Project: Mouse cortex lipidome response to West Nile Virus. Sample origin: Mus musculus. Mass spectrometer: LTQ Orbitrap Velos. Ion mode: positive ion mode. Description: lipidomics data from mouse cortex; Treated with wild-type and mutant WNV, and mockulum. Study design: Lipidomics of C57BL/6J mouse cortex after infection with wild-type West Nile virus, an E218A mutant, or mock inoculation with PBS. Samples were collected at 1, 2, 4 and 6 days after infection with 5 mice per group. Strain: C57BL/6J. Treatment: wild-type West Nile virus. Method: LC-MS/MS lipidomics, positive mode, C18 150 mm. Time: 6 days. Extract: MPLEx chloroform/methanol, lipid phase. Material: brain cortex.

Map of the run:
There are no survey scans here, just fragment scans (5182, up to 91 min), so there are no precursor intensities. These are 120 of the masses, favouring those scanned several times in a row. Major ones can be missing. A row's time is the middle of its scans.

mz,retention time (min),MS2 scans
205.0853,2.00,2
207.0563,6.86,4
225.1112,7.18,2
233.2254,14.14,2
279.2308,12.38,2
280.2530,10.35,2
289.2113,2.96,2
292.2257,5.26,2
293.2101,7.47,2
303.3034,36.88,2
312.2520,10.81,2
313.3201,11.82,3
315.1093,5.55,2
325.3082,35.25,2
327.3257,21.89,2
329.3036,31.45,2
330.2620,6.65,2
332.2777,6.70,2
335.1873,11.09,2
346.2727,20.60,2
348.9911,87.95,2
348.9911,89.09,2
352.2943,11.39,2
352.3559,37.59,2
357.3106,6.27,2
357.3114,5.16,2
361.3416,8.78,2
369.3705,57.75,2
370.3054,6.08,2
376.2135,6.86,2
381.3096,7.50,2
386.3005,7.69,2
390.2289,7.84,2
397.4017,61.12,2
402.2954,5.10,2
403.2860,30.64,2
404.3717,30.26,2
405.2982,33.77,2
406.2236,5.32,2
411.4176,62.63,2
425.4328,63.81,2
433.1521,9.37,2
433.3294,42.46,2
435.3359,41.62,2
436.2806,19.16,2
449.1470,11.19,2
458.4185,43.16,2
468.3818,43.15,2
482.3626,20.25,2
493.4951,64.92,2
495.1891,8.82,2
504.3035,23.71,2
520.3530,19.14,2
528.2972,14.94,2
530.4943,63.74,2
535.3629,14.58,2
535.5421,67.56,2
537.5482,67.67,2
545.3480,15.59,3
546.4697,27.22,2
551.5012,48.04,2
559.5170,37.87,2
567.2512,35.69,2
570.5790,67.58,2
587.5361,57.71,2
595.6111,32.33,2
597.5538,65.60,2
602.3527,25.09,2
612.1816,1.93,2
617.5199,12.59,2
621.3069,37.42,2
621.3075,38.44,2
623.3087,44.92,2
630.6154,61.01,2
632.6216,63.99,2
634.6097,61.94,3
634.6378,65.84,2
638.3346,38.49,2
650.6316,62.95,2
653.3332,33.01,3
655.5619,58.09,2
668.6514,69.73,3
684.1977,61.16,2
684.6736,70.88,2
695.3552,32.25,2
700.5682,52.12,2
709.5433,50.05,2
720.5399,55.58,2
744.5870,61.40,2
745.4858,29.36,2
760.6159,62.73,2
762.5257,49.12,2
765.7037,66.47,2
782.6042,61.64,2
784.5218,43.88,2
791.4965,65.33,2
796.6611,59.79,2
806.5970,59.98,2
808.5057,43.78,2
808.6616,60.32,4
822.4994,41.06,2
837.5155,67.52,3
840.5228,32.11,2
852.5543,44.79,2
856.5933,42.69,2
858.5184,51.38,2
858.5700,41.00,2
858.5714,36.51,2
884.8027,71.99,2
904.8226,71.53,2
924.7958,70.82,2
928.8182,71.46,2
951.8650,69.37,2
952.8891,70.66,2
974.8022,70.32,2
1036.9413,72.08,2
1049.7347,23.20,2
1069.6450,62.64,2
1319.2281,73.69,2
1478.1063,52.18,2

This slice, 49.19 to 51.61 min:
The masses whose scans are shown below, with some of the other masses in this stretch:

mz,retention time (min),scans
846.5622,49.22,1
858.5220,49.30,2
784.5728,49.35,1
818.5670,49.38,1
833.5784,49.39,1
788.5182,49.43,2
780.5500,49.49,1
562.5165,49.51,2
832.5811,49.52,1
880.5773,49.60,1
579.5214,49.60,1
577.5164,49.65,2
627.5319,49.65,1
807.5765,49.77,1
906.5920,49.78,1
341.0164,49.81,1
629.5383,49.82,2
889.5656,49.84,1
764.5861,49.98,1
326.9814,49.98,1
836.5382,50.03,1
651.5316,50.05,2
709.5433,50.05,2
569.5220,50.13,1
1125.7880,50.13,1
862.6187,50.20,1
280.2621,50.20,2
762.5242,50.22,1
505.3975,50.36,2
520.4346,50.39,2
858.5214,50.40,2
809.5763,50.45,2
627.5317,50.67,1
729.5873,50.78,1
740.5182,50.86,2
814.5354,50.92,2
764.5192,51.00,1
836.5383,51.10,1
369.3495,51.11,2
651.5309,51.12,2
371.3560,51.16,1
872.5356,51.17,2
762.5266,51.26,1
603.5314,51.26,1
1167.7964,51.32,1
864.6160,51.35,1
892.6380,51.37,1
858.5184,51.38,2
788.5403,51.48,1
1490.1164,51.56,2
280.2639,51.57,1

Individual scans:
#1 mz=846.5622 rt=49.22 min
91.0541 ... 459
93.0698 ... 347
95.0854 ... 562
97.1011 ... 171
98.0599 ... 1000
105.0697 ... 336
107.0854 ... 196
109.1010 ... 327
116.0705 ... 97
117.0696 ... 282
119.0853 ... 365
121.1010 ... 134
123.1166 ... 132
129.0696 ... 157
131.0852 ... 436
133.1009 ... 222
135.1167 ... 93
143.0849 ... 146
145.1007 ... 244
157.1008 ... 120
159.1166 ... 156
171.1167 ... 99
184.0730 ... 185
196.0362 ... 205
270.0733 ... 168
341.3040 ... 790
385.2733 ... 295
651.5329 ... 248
By mass alone: 171.1167 C13H15+, 159.1166 C12H15+, 157.1008 C12H13+, 145.1007 C11H13+, 143.0849 C11H11+, 135.1167 C10H15+, 133.1009 C10H13+, 131.0852 C10H11+, 129.0696 C10H9+, 123.1166 C9H15+, 121.1010 C9H13+, 119.0853 C9H11+, 117.0696 C9H9+, 116.0705 C5H10NO2+, 109.1010 C8H13+, 107.0854 C8H11+, 105.0697 C8H9+, 98.0599 C5H8NO+, 97.1011 C7H13+, 95.0854 C7H11+, 93.0698 C7H9+, 91.0541 C7H7+.

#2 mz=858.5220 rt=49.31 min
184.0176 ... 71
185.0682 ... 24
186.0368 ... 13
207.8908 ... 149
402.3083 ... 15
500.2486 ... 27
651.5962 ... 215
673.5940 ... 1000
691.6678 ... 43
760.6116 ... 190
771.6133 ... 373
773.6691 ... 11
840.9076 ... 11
The ion is C46H78NNaO10P+. This scan alone may not settle the call.

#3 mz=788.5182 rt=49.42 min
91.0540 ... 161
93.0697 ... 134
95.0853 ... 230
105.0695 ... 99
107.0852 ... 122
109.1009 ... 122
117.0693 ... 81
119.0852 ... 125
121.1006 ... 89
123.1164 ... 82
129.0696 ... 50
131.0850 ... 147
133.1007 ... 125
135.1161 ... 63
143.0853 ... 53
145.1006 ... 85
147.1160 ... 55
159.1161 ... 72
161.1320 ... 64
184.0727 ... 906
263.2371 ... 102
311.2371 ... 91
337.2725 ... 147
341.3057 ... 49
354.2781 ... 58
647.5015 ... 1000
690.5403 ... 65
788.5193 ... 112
The ion is C45H75NO8P+.
Peaks:
  788.5193: C45H75NO8P+ (precursor)
  647.5015: C43H67O4+
  354.2781: C24H36NO+
  341.3057: C21H41O3+
  337.2725: C21H37O3+
  311.2371: C22H31O+
  263.2371: C18H31O+
  184.0727: C5H15NO4P+
  161.1320: C12H17+
  159.1161: C12H15+
  147.1160: C11H15+
  145.1006: C11H13+
  143.0853: C11H11+
  135.1161: C10H15+
  133.1007: C10H13+
  131.0850: C10H11+
  129.0696: C10H9+
  123.1164: C9H15+
  121.1006: C9H13+
  119.0852: C9H11+
  117.0693: C9H9+
  109.1009: C8H13+
  107.0852: C8H11+
  105.0695: C8H9+
  95.0853: C7H11+
  93.0697: C7H9+
  91.0540: C7H7+

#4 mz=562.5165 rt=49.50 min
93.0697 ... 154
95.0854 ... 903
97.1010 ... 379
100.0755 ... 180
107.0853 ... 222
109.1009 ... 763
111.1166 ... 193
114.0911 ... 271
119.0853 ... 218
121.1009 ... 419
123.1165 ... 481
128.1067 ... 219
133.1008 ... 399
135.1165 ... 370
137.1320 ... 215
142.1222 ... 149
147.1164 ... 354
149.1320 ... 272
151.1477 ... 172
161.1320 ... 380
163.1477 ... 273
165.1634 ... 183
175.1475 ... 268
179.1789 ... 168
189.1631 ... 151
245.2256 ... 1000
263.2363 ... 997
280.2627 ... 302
Tentative composition C36H68NO3+. This scan alone may not settle the call.
Peaks:
  280.2627: C18H34NO+
  263.2363: C18H31O+
  245.2256: C18H29+
  189.1631: C14H21+
  179.1789: C13H23+
  175.1475: C13H19+
  165.1634: C12H21+
  163.1477: C12H19+
  161.1320: C12H17+
  151.1477: C11H19+
  149.1320: C11H17+
  147.1164: C11H15+
  142.1222: C8H16NO+
  137.1320: C10H17+
  135.1165: C10H15+
  133.1008: C10H13+
  128.1067: C7H14NO+
  123.1165: C9H15+
  121.1009: C9H13+
  119.0853: C9H11+
  114.0911: C6H12NO+
  111.1166: C8H15+
  109.1009: C8H13+
  107.0853: C8H11+
  100.0755: C5H10NO+
  97.1010: C7H13+
  95.0854: C7H11+
  93.0697: C7H9+

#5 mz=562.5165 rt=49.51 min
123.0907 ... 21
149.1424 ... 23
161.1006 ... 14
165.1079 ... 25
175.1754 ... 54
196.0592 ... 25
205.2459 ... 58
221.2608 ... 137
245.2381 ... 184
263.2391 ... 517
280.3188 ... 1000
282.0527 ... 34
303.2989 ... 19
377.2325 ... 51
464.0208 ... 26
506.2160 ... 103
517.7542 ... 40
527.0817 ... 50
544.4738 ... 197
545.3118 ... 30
Tentative composition C36H68NO3+. This scan alone may not settle the call. Some main peaks are unassigned, so the spectrum may be mixed.

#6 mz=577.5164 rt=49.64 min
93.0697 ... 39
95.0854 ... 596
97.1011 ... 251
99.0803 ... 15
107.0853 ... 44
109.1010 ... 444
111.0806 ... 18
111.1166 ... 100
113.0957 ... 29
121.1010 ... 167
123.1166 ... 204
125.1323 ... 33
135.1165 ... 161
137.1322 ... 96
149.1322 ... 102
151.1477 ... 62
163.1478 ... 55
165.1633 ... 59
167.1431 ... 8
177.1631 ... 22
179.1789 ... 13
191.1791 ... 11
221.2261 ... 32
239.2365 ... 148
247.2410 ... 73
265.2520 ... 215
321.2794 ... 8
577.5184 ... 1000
The ion is C37H69O4+.
Peaks:
  577.5184: C37H69O4+ (precursor)
  265.2520: C18H33O+
  247.2410: C18H31+
  239.2365: C16H31O+
  221.2261: C16H29+
  165.1633: C12H21+
  163.1478: C12H19+
  151.1477: C11H19+
  149.1322: C11H17+
  137.1322: C10H17+
  135.1165: C10H15+
  125.1323: C9H17+
  123.1166: C9H15+
  121.1010: C9H13+
  113.0957: C7H13O+
  111.1166: C8H15+
  109.1010: C8H13+
  107.0853: C8H11+
  97.1011: C7H13+
  95.0854: C7H11+
  93.0697: C7H9+

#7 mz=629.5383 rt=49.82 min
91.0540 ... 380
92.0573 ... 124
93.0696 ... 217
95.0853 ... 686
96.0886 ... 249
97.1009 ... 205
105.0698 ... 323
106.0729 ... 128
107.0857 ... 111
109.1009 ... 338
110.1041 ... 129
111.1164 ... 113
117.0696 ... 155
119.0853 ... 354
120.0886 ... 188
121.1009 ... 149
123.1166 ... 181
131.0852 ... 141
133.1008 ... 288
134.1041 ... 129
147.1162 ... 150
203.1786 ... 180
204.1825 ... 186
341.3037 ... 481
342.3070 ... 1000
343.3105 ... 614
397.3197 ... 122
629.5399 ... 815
Tentative composition C41H71O4+. What was isolated is the M+2 isotope of that ion.

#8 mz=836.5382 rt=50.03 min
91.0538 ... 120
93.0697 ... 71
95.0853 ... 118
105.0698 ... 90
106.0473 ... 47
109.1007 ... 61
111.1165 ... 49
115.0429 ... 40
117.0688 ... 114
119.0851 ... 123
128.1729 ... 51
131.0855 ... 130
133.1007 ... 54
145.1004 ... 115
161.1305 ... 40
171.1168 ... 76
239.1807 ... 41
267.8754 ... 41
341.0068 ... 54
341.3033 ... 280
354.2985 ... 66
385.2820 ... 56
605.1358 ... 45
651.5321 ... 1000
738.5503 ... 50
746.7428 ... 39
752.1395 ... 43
Lipid: PS 40:6 (C46H78NO10P, [M+H]+).
Peaks:
  354.2985: C21H40NO3+
  341.3033: C21H41O3+
  171.1168: C13H15+
  145.1004: C11H13+
  133.1007: C10H13+
  131.0855: C10H11+
  119.0851: C9H11+
  117.0688: C9H9+
  111.1165: C8H15+
  109.1007: C8H13+
  105.0698: C8H9+
  95.0853: C7H11+
  93.0697: C7H9+
  91.0538: C7H7+

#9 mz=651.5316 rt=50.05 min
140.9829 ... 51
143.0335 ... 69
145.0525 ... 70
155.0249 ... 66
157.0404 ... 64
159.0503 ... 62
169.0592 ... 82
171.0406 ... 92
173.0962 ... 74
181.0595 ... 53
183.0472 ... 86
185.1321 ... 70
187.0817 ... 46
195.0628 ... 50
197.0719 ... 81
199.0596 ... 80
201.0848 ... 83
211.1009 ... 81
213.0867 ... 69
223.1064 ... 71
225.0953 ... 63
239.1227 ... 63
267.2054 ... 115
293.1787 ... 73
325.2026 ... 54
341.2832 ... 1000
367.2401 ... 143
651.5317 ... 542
Likely formula C43H72O5 ([M+H-H2O]+, ion C43H71O4+). This scan alone may not settle the call.
Peaks:
  651.5317: C43H71O4+ (precursor)
  341.2832: C24H37O+
  185.1321: C14H17+
  173.0962: C12H13O+
  143.0335: C6H7O4+

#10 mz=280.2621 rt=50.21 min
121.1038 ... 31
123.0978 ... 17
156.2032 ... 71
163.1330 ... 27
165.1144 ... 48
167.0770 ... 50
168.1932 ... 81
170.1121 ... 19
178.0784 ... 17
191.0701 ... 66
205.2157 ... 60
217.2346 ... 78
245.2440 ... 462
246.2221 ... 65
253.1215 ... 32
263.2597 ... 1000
The ion is C18H34NO+.
Peaks:
  246.2221: C17H28N+

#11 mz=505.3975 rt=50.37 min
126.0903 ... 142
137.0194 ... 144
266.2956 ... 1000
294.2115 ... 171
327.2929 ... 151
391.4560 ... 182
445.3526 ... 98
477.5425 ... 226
Formula candidates: C30H53N2O4+, score 0.15.

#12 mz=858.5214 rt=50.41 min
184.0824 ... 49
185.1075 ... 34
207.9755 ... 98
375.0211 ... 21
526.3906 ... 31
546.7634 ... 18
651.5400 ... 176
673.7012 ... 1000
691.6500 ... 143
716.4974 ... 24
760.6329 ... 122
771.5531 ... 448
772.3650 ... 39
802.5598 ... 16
The ion is C46H78NNaO10P+. This scan alone may not settle the call. Some main peaks are unassigned, so the spectrum may be mixed.

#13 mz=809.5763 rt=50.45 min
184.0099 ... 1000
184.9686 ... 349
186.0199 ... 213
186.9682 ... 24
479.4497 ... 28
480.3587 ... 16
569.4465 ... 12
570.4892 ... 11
Tentative composition C45H82N2O8P+. This scan alone may not settle the call.

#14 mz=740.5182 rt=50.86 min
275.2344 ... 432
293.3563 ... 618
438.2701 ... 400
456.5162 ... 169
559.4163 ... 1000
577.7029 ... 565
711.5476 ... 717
The ion is C41H75NO8P+. This scan alone may not settle the call.

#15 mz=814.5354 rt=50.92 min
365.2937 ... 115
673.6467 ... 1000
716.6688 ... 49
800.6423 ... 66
The ion is C47H77NO8P+. This scan alone may not settle the call. Some main peaks are unassigned, so the spectrum may be mixed.

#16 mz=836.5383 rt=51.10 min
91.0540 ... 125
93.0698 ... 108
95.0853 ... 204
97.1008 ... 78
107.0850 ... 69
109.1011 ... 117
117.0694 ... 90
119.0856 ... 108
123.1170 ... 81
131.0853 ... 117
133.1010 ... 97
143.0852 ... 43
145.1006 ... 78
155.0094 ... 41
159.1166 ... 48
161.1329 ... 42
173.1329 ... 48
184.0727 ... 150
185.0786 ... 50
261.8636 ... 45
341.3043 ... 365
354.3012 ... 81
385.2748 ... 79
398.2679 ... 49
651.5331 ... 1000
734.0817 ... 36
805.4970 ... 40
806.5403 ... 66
Level 3: PS 40:6 | C46H78NO10P | [M+H]+.
Peaks:
  398.2679: C25H36NO3+
  354.3012: C21H40NO3+
  341.3043: C21H41O3+
  173.1329: C13H17+
  161.1329: C12H17+
  159.1166: C12H15+
  155.0094: C3H8O5P+
  145.1006: C11H13+
  143.0852: C11H11+
  133.1010: C10H13+
  131.0853: C10H11+
  123.1170: C9H15+
  119.0856: C9H11+
  117.0694: C9H9+
  109.1011: C8H13+
  107.0850: C8H11+
  97.1008: C7H13+
  95.0853: C7H11+
  93.0698: C7H9+
  91.0540: C7H7+

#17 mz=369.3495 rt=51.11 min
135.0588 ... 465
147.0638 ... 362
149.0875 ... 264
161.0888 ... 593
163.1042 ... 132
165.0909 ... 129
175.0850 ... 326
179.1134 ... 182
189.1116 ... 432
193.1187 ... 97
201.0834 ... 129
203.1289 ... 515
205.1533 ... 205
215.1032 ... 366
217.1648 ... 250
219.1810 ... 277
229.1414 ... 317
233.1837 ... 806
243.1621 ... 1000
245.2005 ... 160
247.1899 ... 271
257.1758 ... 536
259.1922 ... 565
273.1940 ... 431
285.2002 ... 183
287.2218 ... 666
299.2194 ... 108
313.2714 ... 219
The ion is C27H45+. This scan alone may not settle the call. Some main peaks are unassigned, so the spectrum may be mixed.

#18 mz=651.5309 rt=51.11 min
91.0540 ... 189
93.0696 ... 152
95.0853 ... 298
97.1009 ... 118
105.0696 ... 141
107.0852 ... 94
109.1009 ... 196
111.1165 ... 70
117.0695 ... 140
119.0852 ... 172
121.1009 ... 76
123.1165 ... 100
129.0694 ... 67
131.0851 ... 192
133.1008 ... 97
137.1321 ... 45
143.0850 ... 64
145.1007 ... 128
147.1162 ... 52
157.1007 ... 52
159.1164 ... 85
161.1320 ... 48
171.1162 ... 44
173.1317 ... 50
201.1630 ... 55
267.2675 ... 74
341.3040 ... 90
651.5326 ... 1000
The ion is C43H71O4+.
Peaks:
  651.5326: C43H71O4+ (precursor)
  341.3040: C21H41O3+
  267.2675: C18H35O+
  201.1630: C15H21+
  173.1317: C13H17+
  171.1162: C13H15+
  161.1320: C12H17+
  159.1164: C12H15+
  157.1007: C12H13+
  147.1162: C11H15+
  145.1007: C11H13+
  143.0850: C11H11+
  137.1321: C10H17+
  133.1008: C10H13+
  131.0851: C10H11+
  129.0694: C10H9+
  123.1165: C9H15+
  121.1009: C9H13+
  119.0852: C9H11+
  117.0695: C9H9+
  111.1165: C8H15+
  109.1009: C8H13+
  107.0852: C8H11+
  105.0696: C8H9+
  97.1009: C7H13+
  95.0853: C7H11+
  93.0696: C7H9+
  91.0540: C7H7+

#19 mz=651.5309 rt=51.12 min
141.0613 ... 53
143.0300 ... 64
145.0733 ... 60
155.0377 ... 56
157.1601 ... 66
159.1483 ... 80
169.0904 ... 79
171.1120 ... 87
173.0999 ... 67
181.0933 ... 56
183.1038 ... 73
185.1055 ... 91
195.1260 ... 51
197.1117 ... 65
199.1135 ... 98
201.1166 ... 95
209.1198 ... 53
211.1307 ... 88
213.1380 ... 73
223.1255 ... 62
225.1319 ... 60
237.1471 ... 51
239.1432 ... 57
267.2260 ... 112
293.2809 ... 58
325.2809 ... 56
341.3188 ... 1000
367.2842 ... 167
Likely formula C43H72O5 ([M+H-H2O]+, ion C43H71O4+). This scan alone may not settle the call.
Peaks:
  367.2842: C22H39O4+
  341.3188: C25H41+
  239.1432: C17H19O+
  237.1471: C14H21O3+

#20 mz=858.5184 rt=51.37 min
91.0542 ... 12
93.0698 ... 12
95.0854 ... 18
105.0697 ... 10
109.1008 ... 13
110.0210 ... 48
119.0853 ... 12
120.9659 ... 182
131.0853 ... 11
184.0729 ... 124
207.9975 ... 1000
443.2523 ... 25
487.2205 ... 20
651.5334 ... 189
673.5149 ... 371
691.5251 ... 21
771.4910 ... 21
Likely formula C46H78NO10P ([M+Na]+, ion C46H78NNaO10P+).
Peaks:
  207.9975: C3H8NNaO6P+
  110.0210: C3H5NNaO2+

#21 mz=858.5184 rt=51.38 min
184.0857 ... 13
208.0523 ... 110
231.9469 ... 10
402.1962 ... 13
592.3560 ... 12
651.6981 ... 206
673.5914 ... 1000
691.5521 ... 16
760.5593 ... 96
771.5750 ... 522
The ion is C46H78NNaO10P+. This scan alone may not settle the call.

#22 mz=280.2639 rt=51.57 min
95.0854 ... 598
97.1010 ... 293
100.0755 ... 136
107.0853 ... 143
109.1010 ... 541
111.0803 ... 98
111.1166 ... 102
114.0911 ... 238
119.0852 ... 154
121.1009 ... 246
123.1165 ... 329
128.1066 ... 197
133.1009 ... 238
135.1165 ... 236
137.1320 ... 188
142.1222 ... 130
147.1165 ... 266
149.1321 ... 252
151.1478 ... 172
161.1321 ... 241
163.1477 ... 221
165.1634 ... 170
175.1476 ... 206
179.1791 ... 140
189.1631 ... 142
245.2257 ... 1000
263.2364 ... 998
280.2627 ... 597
Likely formula C18H33NO ([M+H]+, ion C18H34NO+).
Peaks:
  280.2627: C18H34NO+ (precursor)
  263.2364: C18H31O+
  245.2257: C18H29+
  179.1791: C13H23+
  165.1634: C12H21+
  163.1477: C12H19+
  151.1478: C11H19+
  149.1321: C11H17+
  147.1165: C11H15+
  142.1222: C8H16NO+
  137.1320: C10H17+
  135.1165: C10H15+
  133.1009: C10H13+
  128.1066: C7H14NO+
  123.1165: C9H15+
  121.1009: C9H13+
  119.0852: C9H11+
  114.0911: C6H12NO+
  111.1166: C8H15+
  111.0803: C7H11O+
  109.1010: C8H13+
  107.0853: C8H11+
  100.0755: C5H10NO+
  97.1010: C7H13+
  95.0854: C7H11+

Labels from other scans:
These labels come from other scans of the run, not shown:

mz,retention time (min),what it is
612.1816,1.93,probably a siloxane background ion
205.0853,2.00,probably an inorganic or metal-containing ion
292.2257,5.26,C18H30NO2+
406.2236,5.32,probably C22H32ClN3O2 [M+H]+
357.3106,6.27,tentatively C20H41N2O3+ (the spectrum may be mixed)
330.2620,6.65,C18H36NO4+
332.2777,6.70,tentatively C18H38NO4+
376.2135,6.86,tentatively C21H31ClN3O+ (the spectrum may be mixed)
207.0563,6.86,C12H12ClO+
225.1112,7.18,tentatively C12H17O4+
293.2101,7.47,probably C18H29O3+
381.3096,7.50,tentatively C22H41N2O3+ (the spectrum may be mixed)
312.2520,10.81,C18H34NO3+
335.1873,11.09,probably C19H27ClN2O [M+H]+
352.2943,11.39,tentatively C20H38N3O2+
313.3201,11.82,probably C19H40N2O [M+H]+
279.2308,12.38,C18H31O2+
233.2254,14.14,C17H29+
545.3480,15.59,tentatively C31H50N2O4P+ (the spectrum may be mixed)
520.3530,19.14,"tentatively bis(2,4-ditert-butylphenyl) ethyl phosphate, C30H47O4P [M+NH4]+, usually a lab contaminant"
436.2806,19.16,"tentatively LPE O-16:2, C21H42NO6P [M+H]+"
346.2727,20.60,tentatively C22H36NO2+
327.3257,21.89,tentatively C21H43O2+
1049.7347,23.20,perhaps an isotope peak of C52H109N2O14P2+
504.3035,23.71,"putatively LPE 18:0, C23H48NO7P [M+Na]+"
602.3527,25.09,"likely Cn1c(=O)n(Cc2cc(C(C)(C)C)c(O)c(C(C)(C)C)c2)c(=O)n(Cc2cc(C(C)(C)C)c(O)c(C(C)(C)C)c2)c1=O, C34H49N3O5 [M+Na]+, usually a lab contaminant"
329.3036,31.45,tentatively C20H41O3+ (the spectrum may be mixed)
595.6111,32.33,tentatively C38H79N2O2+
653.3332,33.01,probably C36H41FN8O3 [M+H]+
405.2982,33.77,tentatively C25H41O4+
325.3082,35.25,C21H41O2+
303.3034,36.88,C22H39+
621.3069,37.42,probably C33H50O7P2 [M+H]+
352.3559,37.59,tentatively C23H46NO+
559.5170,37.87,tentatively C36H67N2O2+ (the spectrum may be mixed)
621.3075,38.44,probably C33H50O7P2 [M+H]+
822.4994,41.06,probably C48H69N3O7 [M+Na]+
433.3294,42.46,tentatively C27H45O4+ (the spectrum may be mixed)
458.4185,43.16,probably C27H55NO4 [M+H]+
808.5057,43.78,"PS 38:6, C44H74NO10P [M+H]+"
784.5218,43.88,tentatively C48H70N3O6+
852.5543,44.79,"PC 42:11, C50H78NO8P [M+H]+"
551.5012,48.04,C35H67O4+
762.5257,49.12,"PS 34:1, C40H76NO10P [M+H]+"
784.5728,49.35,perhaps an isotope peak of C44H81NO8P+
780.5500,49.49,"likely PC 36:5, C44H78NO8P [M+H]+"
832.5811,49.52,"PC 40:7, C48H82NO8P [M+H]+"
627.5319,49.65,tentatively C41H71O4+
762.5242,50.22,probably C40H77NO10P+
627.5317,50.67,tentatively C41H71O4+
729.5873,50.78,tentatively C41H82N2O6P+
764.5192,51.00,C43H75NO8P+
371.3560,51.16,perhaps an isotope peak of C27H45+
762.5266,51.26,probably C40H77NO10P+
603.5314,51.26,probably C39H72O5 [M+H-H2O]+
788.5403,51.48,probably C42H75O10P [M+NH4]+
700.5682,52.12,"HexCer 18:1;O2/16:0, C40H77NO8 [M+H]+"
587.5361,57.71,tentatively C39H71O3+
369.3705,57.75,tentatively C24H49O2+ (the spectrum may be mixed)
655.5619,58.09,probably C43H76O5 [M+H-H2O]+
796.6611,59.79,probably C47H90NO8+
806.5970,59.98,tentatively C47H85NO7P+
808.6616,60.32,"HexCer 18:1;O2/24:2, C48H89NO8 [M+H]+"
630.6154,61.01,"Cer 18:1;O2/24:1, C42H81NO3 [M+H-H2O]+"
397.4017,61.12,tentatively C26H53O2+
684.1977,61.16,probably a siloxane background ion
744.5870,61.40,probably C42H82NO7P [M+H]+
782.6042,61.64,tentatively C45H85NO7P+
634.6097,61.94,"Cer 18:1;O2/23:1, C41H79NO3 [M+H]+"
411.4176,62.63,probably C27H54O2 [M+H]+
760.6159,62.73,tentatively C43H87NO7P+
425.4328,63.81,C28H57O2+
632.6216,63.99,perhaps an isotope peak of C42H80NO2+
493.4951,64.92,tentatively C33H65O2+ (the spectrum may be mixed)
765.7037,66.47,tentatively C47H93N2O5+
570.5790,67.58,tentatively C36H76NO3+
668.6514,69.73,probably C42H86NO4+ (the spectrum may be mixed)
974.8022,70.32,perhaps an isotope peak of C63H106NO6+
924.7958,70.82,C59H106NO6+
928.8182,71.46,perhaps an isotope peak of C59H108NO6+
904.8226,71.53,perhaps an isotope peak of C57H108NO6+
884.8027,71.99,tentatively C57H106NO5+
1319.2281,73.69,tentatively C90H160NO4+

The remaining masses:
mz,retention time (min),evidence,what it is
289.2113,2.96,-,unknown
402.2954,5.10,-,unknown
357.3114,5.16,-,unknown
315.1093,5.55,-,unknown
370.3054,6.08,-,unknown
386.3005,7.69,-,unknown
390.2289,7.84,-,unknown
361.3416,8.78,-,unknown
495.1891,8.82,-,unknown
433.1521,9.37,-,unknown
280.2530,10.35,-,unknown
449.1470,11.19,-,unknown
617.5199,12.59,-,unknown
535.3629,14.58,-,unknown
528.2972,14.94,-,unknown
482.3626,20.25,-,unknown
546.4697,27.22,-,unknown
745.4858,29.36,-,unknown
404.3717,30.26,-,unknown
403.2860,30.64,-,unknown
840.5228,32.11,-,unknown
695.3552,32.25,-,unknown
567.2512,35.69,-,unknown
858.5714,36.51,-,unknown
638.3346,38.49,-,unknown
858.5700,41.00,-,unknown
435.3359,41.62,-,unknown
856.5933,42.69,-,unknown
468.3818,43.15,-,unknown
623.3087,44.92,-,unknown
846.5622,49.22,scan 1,unknown
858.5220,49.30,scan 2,probably C46H78NNaO10P+
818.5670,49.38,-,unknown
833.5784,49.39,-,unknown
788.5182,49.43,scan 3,C45H75NO8P+
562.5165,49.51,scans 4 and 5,tentatively C36H68NO3+
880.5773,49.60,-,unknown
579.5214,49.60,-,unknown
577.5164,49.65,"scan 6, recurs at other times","C37H69O4+ (perhaps background, or a peak's tail)"
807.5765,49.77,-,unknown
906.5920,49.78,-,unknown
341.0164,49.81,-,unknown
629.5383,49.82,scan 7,perhaps an isotope peak of C41H71O4+
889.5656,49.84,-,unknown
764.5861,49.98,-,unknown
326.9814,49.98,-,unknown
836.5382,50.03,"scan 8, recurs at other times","PS 40:6, C46H78NO10P [M+H]+ (perhaps background, or a peak's tail)"
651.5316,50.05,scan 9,probably C43H72O5 [M+H-H2O]+
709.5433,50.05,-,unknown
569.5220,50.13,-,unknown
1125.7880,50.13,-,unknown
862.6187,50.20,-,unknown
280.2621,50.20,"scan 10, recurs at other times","C18H34NO+ (perhaps background, or a peak's tail)"
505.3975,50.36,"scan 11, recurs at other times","unknown (perhaps background, or a peak's tail)"
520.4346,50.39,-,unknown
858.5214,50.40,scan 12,probably C46H78NNaO10P+ (the spectrum may be mixed)
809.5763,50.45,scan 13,tentatively C45H82N2O8P+
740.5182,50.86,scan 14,probably C41H75NO8P+
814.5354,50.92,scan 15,probably C47H77NO8P+ (the spectrum may be mixed)
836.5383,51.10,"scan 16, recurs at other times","PS 40:6, C46H78NO10P [M+H]+ (perhaps background, or a peak's tail)"
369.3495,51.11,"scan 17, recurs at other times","probably C27H45+ (the spectrum may be mixed) (perhaps background, or a peak's tail)"
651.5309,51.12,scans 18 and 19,probably C43H72O5 [M+H-H2O]+
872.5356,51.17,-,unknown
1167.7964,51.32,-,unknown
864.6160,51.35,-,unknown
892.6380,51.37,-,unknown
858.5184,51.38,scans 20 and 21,probably C46H78NO10P [M+Na]+
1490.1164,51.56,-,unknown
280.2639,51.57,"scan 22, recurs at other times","probably C18H33NO [M+H]+ (perhaps background, or a peak's tail)"
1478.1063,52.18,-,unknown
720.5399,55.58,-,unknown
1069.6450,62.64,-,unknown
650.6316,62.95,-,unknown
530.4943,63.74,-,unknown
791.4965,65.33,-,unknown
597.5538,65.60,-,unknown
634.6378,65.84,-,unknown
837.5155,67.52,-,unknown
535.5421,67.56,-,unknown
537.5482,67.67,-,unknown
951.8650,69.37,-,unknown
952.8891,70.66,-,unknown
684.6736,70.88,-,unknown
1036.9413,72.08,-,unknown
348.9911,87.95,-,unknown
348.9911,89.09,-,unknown